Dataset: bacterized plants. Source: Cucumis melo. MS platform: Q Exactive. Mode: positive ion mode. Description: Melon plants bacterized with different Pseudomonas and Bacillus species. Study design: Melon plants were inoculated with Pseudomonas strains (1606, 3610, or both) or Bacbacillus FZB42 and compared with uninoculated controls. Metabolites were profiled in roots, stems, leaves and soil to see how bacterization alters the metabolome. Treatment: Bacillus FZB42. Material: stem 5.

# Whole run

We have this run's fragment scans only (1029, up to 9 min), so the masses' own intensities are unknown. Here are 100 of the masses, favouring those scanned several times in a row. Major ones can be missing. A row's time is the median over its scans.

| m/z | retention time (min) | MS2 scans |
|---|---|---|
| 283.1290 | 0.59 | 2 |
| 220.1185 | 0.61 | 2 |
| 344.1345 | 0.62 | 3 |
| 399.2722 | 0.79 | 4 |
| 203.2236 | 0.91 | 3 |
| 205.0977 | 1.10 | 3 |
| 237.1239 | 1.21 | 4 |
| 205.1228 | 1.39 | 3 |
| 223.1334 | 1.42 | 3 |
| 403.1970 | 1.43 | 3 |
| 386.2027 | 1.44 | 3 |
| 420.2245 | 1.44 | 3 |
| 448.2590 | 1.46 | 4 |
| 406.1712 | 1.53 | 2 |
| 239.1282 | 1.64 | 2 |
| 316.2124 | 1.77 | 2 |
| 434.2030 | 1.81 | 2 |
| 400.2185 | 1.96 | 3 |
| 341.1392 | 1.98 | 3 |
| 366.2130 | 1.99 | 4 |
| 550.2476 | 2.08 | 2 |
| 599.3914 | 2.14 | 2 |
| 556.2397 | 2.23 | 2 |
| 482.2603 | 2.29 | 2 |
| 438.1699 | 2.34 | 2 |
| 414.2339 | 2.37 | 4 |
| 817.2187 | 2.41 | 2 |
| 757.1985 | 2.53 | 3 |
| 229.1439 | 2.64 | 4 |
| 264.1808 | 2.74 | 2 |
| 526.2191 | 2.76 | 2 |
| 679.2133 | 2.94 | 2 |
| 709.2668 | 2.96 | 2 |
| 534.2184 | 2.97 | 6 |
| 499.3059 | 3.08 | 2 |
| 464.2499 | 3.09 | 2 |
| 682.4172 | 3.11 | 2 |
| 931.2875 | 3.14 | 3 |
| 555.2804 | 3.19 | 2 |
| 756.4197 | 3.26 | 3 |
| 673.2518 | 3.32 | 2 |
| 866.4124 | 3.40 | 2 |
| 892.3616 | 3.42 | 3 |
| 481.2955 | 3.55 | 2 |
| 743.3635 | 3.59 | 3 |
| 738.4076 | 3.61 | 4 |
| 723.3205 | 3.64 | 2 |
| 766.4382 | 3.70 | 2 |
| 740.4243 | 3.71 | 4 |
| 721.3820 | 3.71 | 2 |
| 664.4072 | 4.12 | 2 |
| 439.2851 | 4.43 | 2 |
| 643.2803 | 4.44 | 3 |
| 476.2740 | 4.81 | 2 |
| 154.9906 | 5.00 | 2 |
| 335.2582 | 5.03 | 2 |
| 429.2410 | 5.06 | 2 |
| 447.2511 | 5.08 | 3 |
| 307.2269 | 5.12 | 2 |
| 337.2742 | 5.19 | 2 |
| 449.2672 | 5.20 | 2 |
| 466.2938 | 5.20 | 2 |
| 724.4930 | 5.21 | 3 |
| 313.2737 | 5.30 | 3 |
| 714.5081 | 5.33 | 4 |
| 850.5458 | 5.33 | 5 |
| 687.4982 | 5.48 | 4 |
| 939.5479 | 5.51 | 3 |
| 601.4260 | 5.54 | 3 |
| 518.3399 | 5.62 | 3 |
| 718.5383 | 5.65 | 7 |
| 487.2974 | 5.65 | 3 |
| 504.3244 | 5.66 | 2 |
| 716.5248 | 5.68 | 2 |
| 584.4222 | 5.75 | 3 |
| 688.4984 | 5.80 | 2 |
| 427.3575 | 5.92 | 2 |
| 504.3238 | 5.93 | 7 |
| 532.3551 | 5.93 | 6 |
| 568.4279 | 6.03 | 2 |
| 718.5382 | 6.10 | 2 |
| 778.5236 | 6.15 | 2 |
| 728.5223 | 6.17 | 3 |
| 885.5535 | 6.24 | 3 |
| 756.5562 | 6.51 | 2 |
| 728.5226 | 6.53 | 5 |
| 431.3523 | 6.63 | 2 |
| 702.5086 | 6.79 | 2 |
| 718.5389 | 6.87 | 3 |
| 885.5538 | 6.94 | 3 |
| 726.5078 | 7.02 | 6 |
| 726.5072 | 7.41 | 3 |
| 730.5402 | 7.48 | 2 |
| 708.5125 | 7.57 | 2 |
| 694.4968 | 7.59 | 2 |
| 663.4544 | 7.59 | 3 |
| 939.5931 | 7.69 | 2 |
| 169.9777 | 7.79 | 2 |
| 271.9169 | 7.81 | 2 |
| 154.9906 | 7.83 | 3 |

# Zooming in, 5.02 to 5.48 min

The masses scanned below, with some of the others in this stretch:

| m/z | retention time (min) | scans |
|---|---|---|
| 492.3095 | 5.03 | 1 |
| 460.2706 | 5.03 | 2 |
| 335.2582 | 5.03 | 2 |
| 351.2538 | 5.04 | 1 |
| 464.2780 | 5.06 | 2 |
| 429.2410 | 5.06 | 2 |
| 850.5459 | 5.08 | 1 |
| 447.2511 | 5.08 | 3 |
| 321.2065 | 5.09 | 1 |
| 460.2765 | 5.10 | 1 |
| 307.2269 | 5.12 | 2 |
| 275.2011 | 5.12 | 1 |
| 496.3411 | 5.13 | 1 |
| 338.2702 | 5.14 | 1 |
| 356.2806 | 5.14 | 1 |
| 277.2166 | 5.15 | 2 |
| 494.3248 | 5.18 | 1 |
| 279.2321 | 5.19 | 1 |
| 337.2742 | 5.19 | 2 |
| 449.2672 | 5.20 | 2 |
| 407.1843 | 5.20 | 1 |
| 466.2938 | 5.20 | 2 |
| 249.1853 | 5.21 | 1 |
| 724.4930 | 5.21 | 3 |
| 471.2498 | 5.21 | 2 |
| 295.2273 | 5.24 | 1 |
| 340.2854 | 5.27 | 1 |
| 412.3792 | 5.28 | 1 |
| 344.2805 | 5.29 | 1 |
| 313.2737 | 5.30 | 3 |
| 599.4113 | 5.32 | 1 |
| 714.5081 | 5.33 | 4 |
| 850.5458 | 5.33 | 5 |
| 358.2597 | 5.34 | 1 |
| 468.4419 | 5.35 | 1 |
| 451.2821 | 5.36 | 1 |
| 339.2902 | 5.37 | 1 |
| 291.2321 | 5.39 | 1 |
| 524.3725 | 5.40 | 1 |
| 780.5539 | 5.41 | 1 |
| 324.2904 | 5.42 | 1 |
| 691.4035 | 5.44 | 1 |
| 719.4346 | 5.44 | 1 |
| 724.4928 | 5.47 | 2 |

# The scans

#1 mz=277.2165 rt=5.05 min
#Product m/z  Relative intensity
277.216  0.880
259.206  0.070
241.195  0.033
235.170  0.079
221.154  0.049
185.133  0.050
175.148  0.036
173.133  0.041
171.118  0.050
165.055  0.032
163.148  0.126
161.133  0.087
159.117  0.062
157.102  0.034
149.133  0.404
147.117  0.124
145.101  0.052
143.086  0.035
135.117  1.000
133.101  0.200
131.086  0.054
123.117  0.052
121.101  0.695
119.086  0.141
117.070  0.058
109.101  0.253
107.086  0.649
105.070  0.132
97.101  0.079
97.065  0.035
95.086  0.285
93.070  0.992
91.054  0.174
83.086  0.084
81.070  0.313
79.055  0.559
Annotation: Composition C18H29O2+; not identified further.
Fragment ions: 277.216 = C18H29O2+ precursor; 259.206 = C18H27O+; 235.170 = C15H23O2+; 221.154 = C14H21O2+; 173.133 = C13H17+; 163.148 = C12H19+; 161.133 = C12H17+; 159.117 = C12H15+; 149.133 = C11H17+; 147.117 = C11H15+; 145.101 = C11H13+; 135.117 = C10H15+; 133.101 = C10H13+; 131.086 = C10H11+; 123.117 = C9H15+; 121.101 = C9H13+; 119.086 = C9H11+; 117.070 = C9H9+; 109.101 = C8H13+; 107.086 = C8H11+; 105.070 = C8H9+; 97.101 = C7H13+; 95.086 = C7H11+; 93.070 = C7H9+; 91.054 = C7H7+; 83.086 = C6H11+; 81.070 = C6H9+; 79.055 = C6H7+

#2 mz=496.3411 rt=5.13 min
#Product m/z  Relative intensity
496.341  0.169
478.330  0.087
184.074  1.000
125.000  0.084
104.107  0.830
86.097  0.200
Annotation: LPC 16:0, C24H50NO7P, [M+H]+; lysophosphatidylcholine by its class-specific fragments. The spectrum gives chain length, not branching or attachment site.
Fragment ions: 496.341 = C24H51NO7P+ precursor; 478.330 = C24H49NO6P+; 184.074 = C5H15NO4P+; 125.000 = C2H6O4P+; 104.107 = C5H14NO+; 86.097 = C5H12N+

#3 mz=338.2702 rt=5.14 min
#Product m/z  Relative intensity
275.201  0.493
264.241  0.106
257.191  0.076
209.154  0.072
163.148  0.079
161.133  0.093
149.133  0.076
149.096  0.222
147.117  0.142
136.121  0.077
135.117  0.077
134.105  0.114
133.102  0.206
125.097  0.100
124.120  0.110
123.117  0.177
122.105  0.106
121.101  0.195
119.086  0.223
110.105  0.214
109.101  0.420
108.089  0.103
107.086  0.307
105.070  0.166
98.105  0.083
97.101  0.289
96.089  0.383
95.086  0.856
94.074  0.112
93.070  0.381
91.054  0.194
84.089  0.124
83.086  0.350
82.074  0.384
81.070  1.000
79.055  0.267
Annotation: Level 3: C20H35NO3 | [M+H]+ | FA 18:2 amide of glycine or isomer. The chain is known only by its carbons and double bonds.
Fragment ions: 163.148 = C12H19+; 161.133 = C12H17+; 149.133 = C11H17+; 147.117 = C11H15+; 135.117 = C10H15+; 133.102 = C10H13+; 123.117 = C9H15+; 121.101 = C9H13+; 119.086 = C9H11+; 109.101 = C8H13+; 107.086 = C8H11+; 105.070 = C8H9+; 97.101 = C7H13+; 95.086 = C7H11+; 93.070 = C7H9+; 91.054 = C7H7+; 83.086 = C6H11+; 81.070 = C6H9+; 79.055 = C6H7+

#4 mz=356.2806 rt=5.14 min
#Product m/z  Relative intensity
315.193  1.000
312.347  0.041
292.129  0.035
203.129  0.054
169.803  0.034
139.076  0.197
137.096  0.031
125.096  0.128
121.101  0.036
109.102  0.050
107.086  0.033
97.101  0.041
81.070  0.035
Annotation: Best ion formula, uncertain: C20H38NO4+. Some main peaks are unassigned, so the spectrum may be mixed.

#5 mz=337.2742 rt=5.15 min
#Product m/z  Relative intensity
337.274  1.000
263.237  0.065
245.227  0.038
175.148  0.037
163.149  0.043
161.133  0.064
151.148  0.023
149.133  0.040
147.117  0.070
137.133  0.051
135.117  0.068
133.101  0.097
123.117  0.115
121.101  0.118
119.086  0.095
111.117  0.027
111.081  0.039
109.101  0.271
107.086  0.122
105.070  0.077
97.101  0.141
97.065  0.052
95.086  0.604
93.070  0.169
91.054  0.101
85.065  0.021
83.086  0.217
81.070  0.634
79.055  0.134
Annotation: Composition C21H37O3+; not identified further.
Fragment ions: 337.274 = C21H37O3+ precursor; 263.237 = C18H31O+; 245.227 = C18H29+; 175.148 = C13H19+; 163.149 = C12H19+; 161.133 = C12H17+; 149.133 = C11H17+; 147.117 = C11H15+; 137.133 = C10H17+; 135.117 = C10H15+; 133.101 = C10H13+; 123.117 = C9H15+; 121.101 = C9H13+; 119.086 = C9H11+; 111.117 = C8H15+; 111.081 = C7H11O+; 109.101 = C8H13+; 107.086 = C8H11+; 105.070 = C8H9+; 97.101 = C7H13+; 97.065 = C6H9O+; 95.086 = C7H11+; 93.070 = C7H9+; 91.054 = C7H7+; 83.086 = C6H11+; 81.070 = C6H9+; 79.055 = C6H7+

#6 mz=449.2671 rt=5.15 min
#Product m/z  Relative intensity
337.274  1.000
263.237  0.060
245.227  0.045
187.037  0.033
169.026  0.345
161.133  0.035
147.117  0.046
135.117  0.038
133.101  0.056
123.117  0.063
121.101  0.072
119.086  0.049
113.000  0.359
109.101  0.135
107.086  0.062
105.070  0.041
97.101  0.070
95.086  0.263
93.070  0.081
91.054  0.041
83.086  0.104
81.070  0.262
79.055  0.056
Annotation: C22H42O7P+; most likely C22H41O7P as [M+H]+. No structure assigned. Likely class: Glycerophospholipids.
Fragment ions: 337.274 = C21H37O3+; 263.237 = C18H31O+; 245.227 = C18H29+; 169.026 = C4H10O5P+; 147.117 = C11H15+; 133.101 = C10H13+; 123.117 = C9H15+; 121.101 = C9H13+; 119.086 = C9H11+; 113.000 = CH6O4P+; 109.101 = C8H13+; 107.086 = C8H11+; 105.070 = C8H9+; 97.101 = C7H13+; 95.086 = C7H11+; 93.070 = C7H9+; 91.054 = C7H7+; 83.086 = C6H11+; 81.070 = C6H9+; 79.055 = C6H7+
Ranked candidates for C22H41O7P [M+H]+: CCCCCC=CCC=CCCCCCCCC(=O)OCC(O)COP(=O)(O)OC 0.44; CCCCCC=CCC=CCCCCCCCC(=O)OC(CO)COP(=O)(O)OC (in silico) 0.05; other 0.51

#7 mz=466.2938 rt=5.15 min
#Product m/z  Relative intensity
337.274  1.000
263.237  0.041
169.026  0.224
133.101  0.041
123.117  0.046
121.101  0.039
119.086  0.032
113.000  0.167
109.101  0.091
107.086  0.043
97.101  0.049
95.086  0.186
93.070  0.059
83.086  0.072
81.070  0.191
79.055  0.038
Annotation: Appears at about the same time as scan 6, and together they fit one molecule, C22H41O7P, as [M+H]+ there and [M+NH4]+ here. [M+NH4]+ of C22H41O7P; a weak lead is CCCCCC=CCC=CCCCCCCCC(=O)OCC(O)COP(=O)(O)OC or something close to it. Likely class: Glycerophospholipids.
Fragment ions: 337.274 = C21H37O3+; 263.237 = C18H31O+; 169.026 = C4H10O5P+; 133.101 = C10H13+; 123.117 = C9H15+; 113.000 = CH6O4P+; 109.101 = C8H13+; 107.086 = C8H11+; 97.101 = C7H13+; 95.086 = C7H11+; 93.070 = C7H9+; 83.086 = C6H11+; 81.070 = C6H9+

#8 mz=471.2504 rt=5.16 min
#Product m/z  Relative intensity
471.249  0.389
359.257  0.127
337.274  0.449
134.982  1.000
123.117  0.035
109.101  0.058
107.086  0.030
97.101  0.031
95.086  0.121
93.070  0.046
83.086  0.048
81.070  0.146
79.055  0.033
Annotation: Elutes with scan 7, and the two masses fit one molecule, C22H41O7P, as [M+NH4]+ there and [M+Na]+ here. So this ion is probably C22H41NaO7P+.
Fragment ions: 471.249 = C22H41NaO7P+ precursor; 359.257 = C21H36NaO3+; 337.274 = C21H37O3+; 134.982 = CH5NaO4P+; 109.101 = C8H13+; 95.086 = C7H11+; 93.070 = C7H9+; 83.086 = C6H11+; 81.070 = C6H9+
Ranked candidates for C22H41O7P [M+Na]+: CCCCCC=CCC=CCCCCCCCC(=O)OCC(O)COP(=O)(O)OC 0.43; CCCCCC=CCC=CCCCCCCCC(=O)OC(CO)COP(=O)(O)OC (in silico) 0.06; other 0.51

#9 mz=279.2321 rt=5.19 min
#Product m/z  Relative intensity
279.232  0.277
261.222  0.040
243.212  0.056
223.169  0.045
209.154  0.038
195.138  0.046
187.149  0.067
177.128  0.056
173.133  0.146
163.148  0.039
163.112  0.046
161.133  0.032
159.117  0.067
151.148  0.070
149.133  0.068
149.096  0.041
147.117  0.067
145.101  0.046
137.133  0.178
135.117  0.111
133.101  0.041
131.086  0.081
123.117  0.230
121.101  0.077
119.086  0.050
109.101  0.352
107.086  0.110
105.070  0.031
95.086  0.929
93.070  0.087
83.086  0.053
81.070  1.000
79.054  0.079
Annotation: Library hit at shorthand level: FA 18:3 | C18H30O2 | [M+H]+. Class: fatty acid.
Fragment ions: 279.232 = C18H31O2+ precursor; 261.222 = C18H29O+; 243.212 = C18H27+; 223.169 = C14H23O2+; 209.154 = C13H21O2+; 195.138 = C12H19O2+; 177.128 = C12H17O+; 163.148 = C12H19+; 163.112 = C11H15O+; 161.133 = C12H17+; 151.148 = C11H19+; 149.133 = C11H17+; 149.096 = C10H13O+; 147.117 = C11H15+; 145.101 = C11H13+; 137.133 = C10H17+; 135.117 = C10H15+; 133.101 = C10H13+; 131.086 = C10H11+; 123.117 = C9H15+; 121.101 = C9H13+; 119.086 = C9H11+; 109.101 = C8H13+; 107.086 = C8H11+; 105.070 = C8H9+; 95.086 = C7H11+; 93.070 = C7H9+; 83.086 = C6H11+; 81.070 = C6H9+; 79.054 = C6H7+

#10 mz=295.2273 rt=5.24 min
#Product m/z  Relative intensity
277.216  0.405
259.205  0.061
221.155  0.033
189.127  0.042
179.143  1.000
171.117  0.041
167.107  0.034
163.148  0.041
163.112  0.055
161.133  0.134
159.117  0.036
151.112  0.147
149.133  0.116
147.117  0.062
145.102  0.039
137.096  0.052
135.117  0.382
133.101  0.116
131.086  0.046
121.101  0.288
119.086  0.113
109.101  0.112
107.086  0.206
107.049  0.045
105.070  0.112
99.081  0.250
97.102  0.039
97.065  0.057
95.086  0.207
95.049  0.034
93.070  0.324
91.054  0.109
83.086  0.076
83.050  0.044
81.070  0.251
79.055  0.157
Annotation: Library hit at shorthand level: FA 18:3;O | C18H30O3 | [M+H]+. The places of the oxygens and of any double bond are not determined.
Fragment ions: 277.216 = C18H29O2+; 259.205 = C18H27O+; 221.155 = C14H21O2+; 179.143 = C12H19O+; 163.148 = C12H19+; 163.112 = C11H15O+; 161.133 = C12H17+; 159.117 = C12H15+; 151.112 = C10H15O+; 149.133 = C11H17+; 147.117 = C11H15+; 145.102 = C11H13+; 137.096 = C9H13O+; 135.117 = C10H15+; 133.101 = C10H13+; 131.086 = C10H11+; 121.101 = C9H13+; 119.086 = C9H11+; 109.101 = C8H13+; 107.086 = C8H11+; 105.070 = C8H9+; 99.081 = C6H11O+; 97.102 = C7H13+; 97.065 = C6H9O+; 95.086 = C7H11+; 93.070 = C7H9+; 91.054 = C7H7+; 83.086 = C6H11+; 81.070 = C6H9+; 79.055 = C6H7+

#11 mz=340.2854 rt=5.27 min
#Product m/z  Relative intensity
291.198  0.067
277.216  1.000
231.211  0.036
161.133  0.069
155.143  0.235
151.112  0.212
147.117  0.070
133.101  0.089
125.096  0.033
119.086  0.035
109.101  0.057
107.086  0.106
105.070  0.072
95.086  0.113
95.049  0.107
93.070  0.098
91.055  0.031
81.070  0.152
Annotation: C20H38NO3+; most likely C20H34O3 as [M+NH4]+. No structure assigned.
Fragment ions: 277.216 = C18H29O2+; 161.133 = C12H17+; 155.143 = C10H19O+; 151.112 = C10H15O+; 147.117 = C11H15+; 133.101 = C10H13+; 109.101 = C8H13+; 107.086 = C8H11+; 105.070 = C8H9+; 95.086 = C7H11+; 95.049 = C6H7O+; 93.070 = C7H9+; 81.070 = C6H9+

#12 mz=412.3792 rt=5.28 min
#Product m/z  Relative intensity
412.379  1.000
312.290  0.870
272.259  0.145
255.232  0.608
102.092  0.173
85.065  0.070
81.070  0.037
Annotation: C25H50NO3+; most likely C25H49NO3 as [M+H]+. No structure assigned. Likely class: Fatty Acyls.
Fragment ions: 412.379 = C25H50NO3+ precursor; 312.290 = C19H38NO2+; 272.259 = C16H34NO2+; 255.232 = C16H31O2+; 102.092 = C5H12NO+; 85.065 = C5H9O+; 81.070 = C6H9+
Ranked candidates for C25H49NO3 [M+H]+: CCCCCCCCCCCCCC(=O)OCCN1C(C)(C)CC(O)CC1(C)C (in silico) 0.18; other 0.82

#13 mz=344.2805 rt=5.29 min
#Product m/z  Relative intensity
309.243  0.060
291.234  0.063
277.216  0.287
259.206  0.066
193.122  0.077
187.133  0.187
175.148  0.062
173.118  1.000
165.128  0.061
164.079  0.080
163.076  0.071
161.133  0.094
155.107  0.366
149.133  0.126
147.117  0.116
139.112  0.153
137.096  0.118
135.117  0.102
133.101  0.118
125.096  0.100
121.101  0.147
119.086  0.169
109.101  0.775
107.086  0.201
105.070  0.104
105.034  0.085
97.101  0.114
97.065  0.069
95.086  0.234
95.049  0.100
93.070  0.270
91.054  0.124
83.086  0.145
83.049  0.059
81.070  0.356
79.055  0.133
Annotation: Composition C19H38NO4+; not identified further. Likely class: Fatty Acyls.
Fragment ions: 309.243 = C19H33O3+; 277.216 = C18H29O2+; 259.206 = C18H27O+; 187.133 = C10H19O3+; 175.148 = C13H19+; 173.118 = C9H17O3+; 165.128 = C11H17O+; 163.076 = C10H11O2+; 161.133 = C12H17+; 155.107 = C9H15O2+; 149.133 = C11H17+; 147.117 = C11H15+; 139.112 = C9H15O+; 137.096 = C9H13O+; 135.117 = C10H15+; 133.101 = C10H13+; 125.096 = C8H13O+; 121.101 = C9H13+; 119.086 = C9H11+; 109.101 = C8H13+; 107.086 = C8H11+; 105.070 = C8H9+; 105.034 = C7H5O+; 97.101 = C7H13+; 97.065 = C6H9O+; 95.086 = C7H11+; 95.049 = C6H7O+; 93.070 = C7H9+; 91.054 = C7H7+; 83.086 = C6H11+; 83.049 = C5H7O+; 81.070 = C6H9+; 79.055 = C6H7+

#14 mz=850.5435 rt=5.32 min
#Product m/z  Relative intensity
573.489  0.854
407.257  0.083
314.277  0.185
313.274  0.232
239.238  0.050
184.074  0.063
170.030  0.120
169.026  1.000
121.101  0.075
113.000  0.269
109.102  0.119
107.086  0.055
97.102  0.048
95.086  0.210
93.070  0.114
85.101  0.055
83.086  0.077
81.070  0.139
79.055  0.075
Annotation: [M+NH4]+ of PI 34:3, C43H77O13P (rule-based lipid annotation). Only the total of carbons and double bonds is known.
Fragment ions: 573.489 = C37H65O4+; 407.257 = C20H40O6P+; 313.274 = C19H37O3+; 239.238 = C16H31O+; 169.026 = C4H10O5P+; 121.101 = C9H13+; 113.000 = CH6O4P+; 109.102 = C8H13+; 107.086 = C8H11+; 97.102 = C7H13+; 95.086 = C7H11+; 93.070 = C7H9+; 85.101 = C6H13+; 83.086 = C6H11+; 81.070 = C6H9+; 79.055 = C6H7+

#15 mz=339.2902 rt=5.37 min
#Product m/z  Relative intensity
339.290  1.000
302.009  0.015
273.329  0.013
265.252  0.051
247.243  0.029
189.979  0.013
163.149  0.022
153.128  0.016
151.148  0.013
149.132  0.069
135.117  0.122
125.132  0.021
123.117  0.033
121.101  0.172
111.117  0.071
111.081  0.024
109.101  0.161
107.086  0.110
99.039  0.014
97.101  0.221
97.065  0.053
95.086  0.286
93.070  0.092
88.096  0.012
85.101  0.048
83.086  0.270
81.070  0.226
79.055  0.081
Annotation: Composition C21H39O3+; not identified further.
Fragment ions: 339.290 = C21H39O3+ precursor; 265.252 = C18H33O+; 247.243 = C18H31+; 163.149 = C12H19+; 153.128 = C10H17O+; 151.148 = C11H19+; 149.132 = C11H17+; 135.117 = C10H15+; 125.132 = C9H17+; 123.117 = C9H15+; 121.101 = C9H13+; 111.117 = C8H15+; 111.081 = C7H11O+; 109.101 = C8H13+; 107.086 = C8H11+; 97.101 = C7H13+; 97.065 = C6H9O+; 95.086 = C7H11+; 93.070 = C7H9+; 85.101 = C6H13+; 83.086 = C6H11+; 81.070 = C6H9+; 79.055 = C6H7+

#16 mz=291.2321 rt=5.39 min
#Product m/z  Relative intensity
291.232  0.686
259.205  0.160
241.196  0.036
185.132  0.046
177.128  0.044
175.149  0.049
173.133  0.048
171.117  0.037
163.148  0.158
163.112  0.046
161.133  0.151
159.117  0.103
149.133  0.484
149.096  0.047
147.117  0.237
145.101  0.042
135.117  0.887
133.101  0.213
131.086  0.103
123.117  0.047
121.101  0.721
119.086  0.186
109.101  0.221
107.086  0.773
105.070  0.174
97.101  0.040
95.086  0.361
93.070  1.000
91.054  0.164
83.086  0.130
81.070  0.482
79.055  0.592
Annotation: Composition C19H31O2+; not identified further. Likely class: Fatty Acyls.
Fragment ions: 291.232 = C19H31O2+ precursor; 177.128 = C12H17O+; 175.149 = C13H19+; 173.133 = C13H17+; 163.148 = C12H19+; 163.112 = C11H15O+; 161.133 = C12H17+; 159.117 = C12H15+; 149.133 = C11H17+; 149.096 = C10H13O+; 147.117 = C11H15+; 145.101 = C11H13+; 135.117 = C10H15+; 133.101 = C10H13+; 131.086 = C10H11+; 123.117 = C9H15+; 121.101 = C9H13+; 119.086 = C9H11+; 109.101 = C8H13+; 107.086 = C8H11+; 105.070 = C8H9+; 95.086 = C7H11+; 93.070 = C7H9+; 91.054 = C7H7+; 83.086 = C6H11+; 81.070 = C6H9+; 79.055 = C6H7+

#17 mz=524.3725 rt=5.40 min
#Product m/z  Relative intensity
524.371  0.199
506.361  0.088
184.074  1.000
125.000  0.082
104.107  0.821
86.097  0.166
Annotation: Fragments are those of a lysophosphatidylcholine. Mass fits LPC 18:0, C26H54NO7P, as [M+H]+.
Fragment ions: 524.371 = C26H55NO7P+ precursor; 506.361 = C26H53NO6P+; 184.074 = C5H15NO4P+; 125.000 = C2H6O4P+; 104.107 = C5H14NO+; 86.097 = C5H12N+

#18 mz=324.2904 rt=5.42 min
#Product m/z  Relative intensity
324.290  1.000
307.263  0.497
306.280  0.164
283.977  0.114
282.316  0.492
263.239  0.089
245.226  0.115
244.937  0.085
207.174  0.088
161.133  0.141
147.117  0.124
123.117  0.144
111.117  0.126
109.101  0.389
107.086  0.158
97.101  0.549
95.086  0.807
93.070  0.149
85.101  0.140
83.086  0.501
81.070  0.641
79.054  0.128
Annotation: Likely the lipid NAE 18:2 (C20H37NO2, [M+H]+).
Fragment ions: 324.290 = C20H38NO2+ precursor; 307.263 = C20H35O2+; 306.280 = C20H36NO+; 245.226 = C18H29+; 207.174 = C14H23O+; 161.133 = C12H17+; 147.117 = C11H15+; 123.117 = C9H15+; 111.117 = C8H15+; 109.101 = C8H13+; 107.086 = C8H11+; 97.101 = C7H13+; 95.086 = C7H11+; 93.070 = C7H9+; 85.101 = C6H13+; 83.086 = C6H11+; 81.070 = C6H9+; 79.054 = C6H7+

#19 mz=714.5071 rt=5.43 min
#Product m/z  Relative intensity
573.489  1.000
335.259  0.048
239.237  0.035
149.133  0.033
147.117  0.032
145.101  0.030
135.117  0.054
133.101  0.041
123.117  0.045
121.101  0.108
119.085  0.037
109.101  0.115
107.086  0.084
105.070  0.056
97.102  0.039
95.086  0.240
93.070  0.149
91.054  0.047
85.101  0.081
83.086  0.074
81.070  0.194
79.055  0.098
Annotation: Lipid: PE 34:3 (C39H72NO8P, [M+H]+). Sum composition; the individual chains are not resolved.
Fragment ions: 573.489 = C37H65O4+; 335.259 = C21H35O3+; 135.117 = C10H15+; 133.101 = C10H13+; 123.117 = C9H15+; 121.101 = C9H13+; 109.101 = C8H13+; 107.086 = C8H11+; 105.070 = C8H9+; 95.086 = C7H11+; 93.070 = C7H9+; 91.054 = C7H7+; 85.101 = C6H13+; 83.086 = C6H11+; 81.070 = C6H9+; 79.055 = C6H7+

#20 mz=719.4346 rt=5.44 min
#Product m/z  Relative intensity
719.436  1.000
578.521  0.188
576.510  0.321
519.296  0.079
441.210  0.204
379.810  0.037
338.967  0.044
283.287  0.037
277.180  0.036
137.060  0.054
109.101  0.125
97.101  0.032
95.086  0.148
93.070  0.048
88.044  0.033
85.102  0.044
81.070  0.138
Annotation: Low-mass fragments fit 137.060 C8H9O2+, 109.101 C8H13+, 97.101 C7H13+, 95.086 C7H11+, 93.070 C7H9+, 85.102 C6H13+, 81.070 C6H9+.

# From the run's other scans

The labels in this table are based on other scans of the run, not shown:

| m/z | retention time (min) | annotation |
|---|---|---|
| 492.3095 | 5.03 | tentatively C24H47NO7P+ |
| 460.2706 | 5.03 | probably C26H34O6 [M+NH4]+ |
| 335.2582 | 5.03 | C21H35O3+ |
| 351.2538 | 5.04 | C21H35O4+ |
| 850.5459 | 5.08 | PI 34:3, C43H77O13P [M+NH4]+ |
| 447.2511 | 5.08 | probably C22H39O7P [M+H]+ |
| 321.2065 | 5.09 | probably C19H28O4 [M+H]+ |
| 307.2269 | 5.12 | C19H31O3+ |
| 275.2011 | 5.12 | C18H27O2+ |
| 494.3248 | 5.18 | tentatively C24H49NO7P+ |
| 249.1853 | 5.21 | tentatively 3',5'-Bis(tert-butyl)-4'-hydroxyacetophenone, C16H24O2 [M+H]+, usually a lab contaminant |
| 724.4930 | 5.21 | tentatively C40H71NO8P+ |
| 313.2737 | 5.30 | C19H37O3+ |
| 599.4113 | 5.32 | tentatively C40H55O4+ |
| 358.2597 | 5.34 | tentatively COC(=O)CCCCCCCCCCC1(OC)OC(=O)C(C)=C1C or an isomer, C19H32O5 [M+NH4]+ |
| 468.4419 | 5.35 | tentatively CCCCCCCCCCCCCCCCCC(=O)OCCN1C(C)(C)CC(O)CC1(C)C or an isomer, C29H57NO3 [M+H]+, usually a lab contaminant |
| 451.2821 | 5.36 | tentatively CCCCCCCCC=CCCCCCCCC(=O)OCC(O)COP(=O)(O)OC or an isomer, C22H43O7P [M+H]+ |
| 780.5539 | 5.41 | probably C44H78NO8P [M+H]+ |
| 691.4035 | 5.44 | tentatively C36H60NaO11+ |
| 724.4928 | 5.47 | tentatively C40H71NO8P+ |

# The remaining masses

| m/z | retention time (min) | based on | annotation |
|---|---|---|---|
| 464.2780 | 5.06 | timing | probably [M+NH4]+ of the molecule that gives 447.2511 (C22H39O7P) |
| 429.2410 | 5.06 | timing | probably [M+H-H2O]+ of the molecule that gives 447.2511 (C22H39O7P) |
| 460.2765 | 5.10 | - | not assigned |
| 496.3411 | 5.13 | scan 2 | LPC 16:0, C24H50NO7P [M+H]+ |
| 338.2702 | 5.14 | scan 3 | tentatively FA 18:2 amide of glycine or an isomer, C20H35NO3 [M+H]+ |
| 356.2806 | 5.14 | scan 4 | tentatively C20H38NO4+ (the spectrum may be mixed) |
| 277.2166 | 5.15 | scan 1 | C18H29O2+ |
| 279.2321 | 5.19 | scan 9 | putatively FA 18:3, C18H30O2 [M+H]+ |
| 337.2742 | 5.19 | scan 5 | C21H37O3+ |
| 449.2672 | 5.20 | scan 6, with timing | probably [M+H]+ of the molecule that gives 466.2938 (tentatively CCCCCC=CCC=CCCCCCCCC(=O)OCC(O)COP(=O)(O)OC or an isomer) |
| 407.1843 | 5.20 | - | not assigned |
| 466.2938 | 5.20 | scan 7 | tentatively CCCCCC=CCC=CCCCCCCCC(=O)OCC(O)COP(=O)(O)OC or an isomer, C22H41O7P [M+NH4]+ |
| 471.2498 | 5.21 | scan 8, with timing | probably [M+Na]+ of the molecule that gives 466.2938 (tentatively CCCCCC=CCC=CCCCCCCCC(=O)OCC(O)COP(=O)(O)OC or an isomer) |
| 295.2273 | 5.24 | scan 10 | putatively FA 18:3;O, C18H30O3 [M+H]+ |
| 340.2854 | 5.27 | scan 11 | probably C20H34O3 [M+NH4]+ |
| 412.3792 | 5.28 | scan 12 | probably C25H49NO3 [M+H]+ |
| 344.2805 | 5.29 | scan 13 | C19H38NO4+ |
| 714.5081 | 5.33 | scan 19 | PE 34:3, C39H72NO8P [M+H]+ |
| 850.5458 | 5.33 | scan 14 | PI 34:3, C43H77O13P [M+NH4]+ |
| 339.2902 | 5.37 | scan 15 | C21H39O3+ |
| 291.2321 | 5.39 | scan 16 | C19H31O2+ |
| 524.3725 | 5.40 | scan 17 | LPC 18:0, C26H54NO7P [M+H]+ |
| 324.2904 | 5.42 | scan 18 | likely NAE 18:2, C20H37NO2 [M+H]+ |
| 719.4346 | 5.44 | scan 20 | not assigned |

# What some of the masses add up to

- At 5.08 min, 3 masses probably come from one molecule, C22H39O7P: 447.2511 [M+H]+, 464.2780 [M+NH4]+ and 429.2410 [M+H-H2O]+.
- At 5.20 min, 3 masses probably come from one molecule, tentatively CCCCCC=CCC=CCCCCCCCC(=O)OCC(O)COP(=O)(O)OC or an isomer (C22H41O7P): 466.2938 [M+NH4]+, 449.2672 [M+H]+ and 471.2498 [M+Na]+.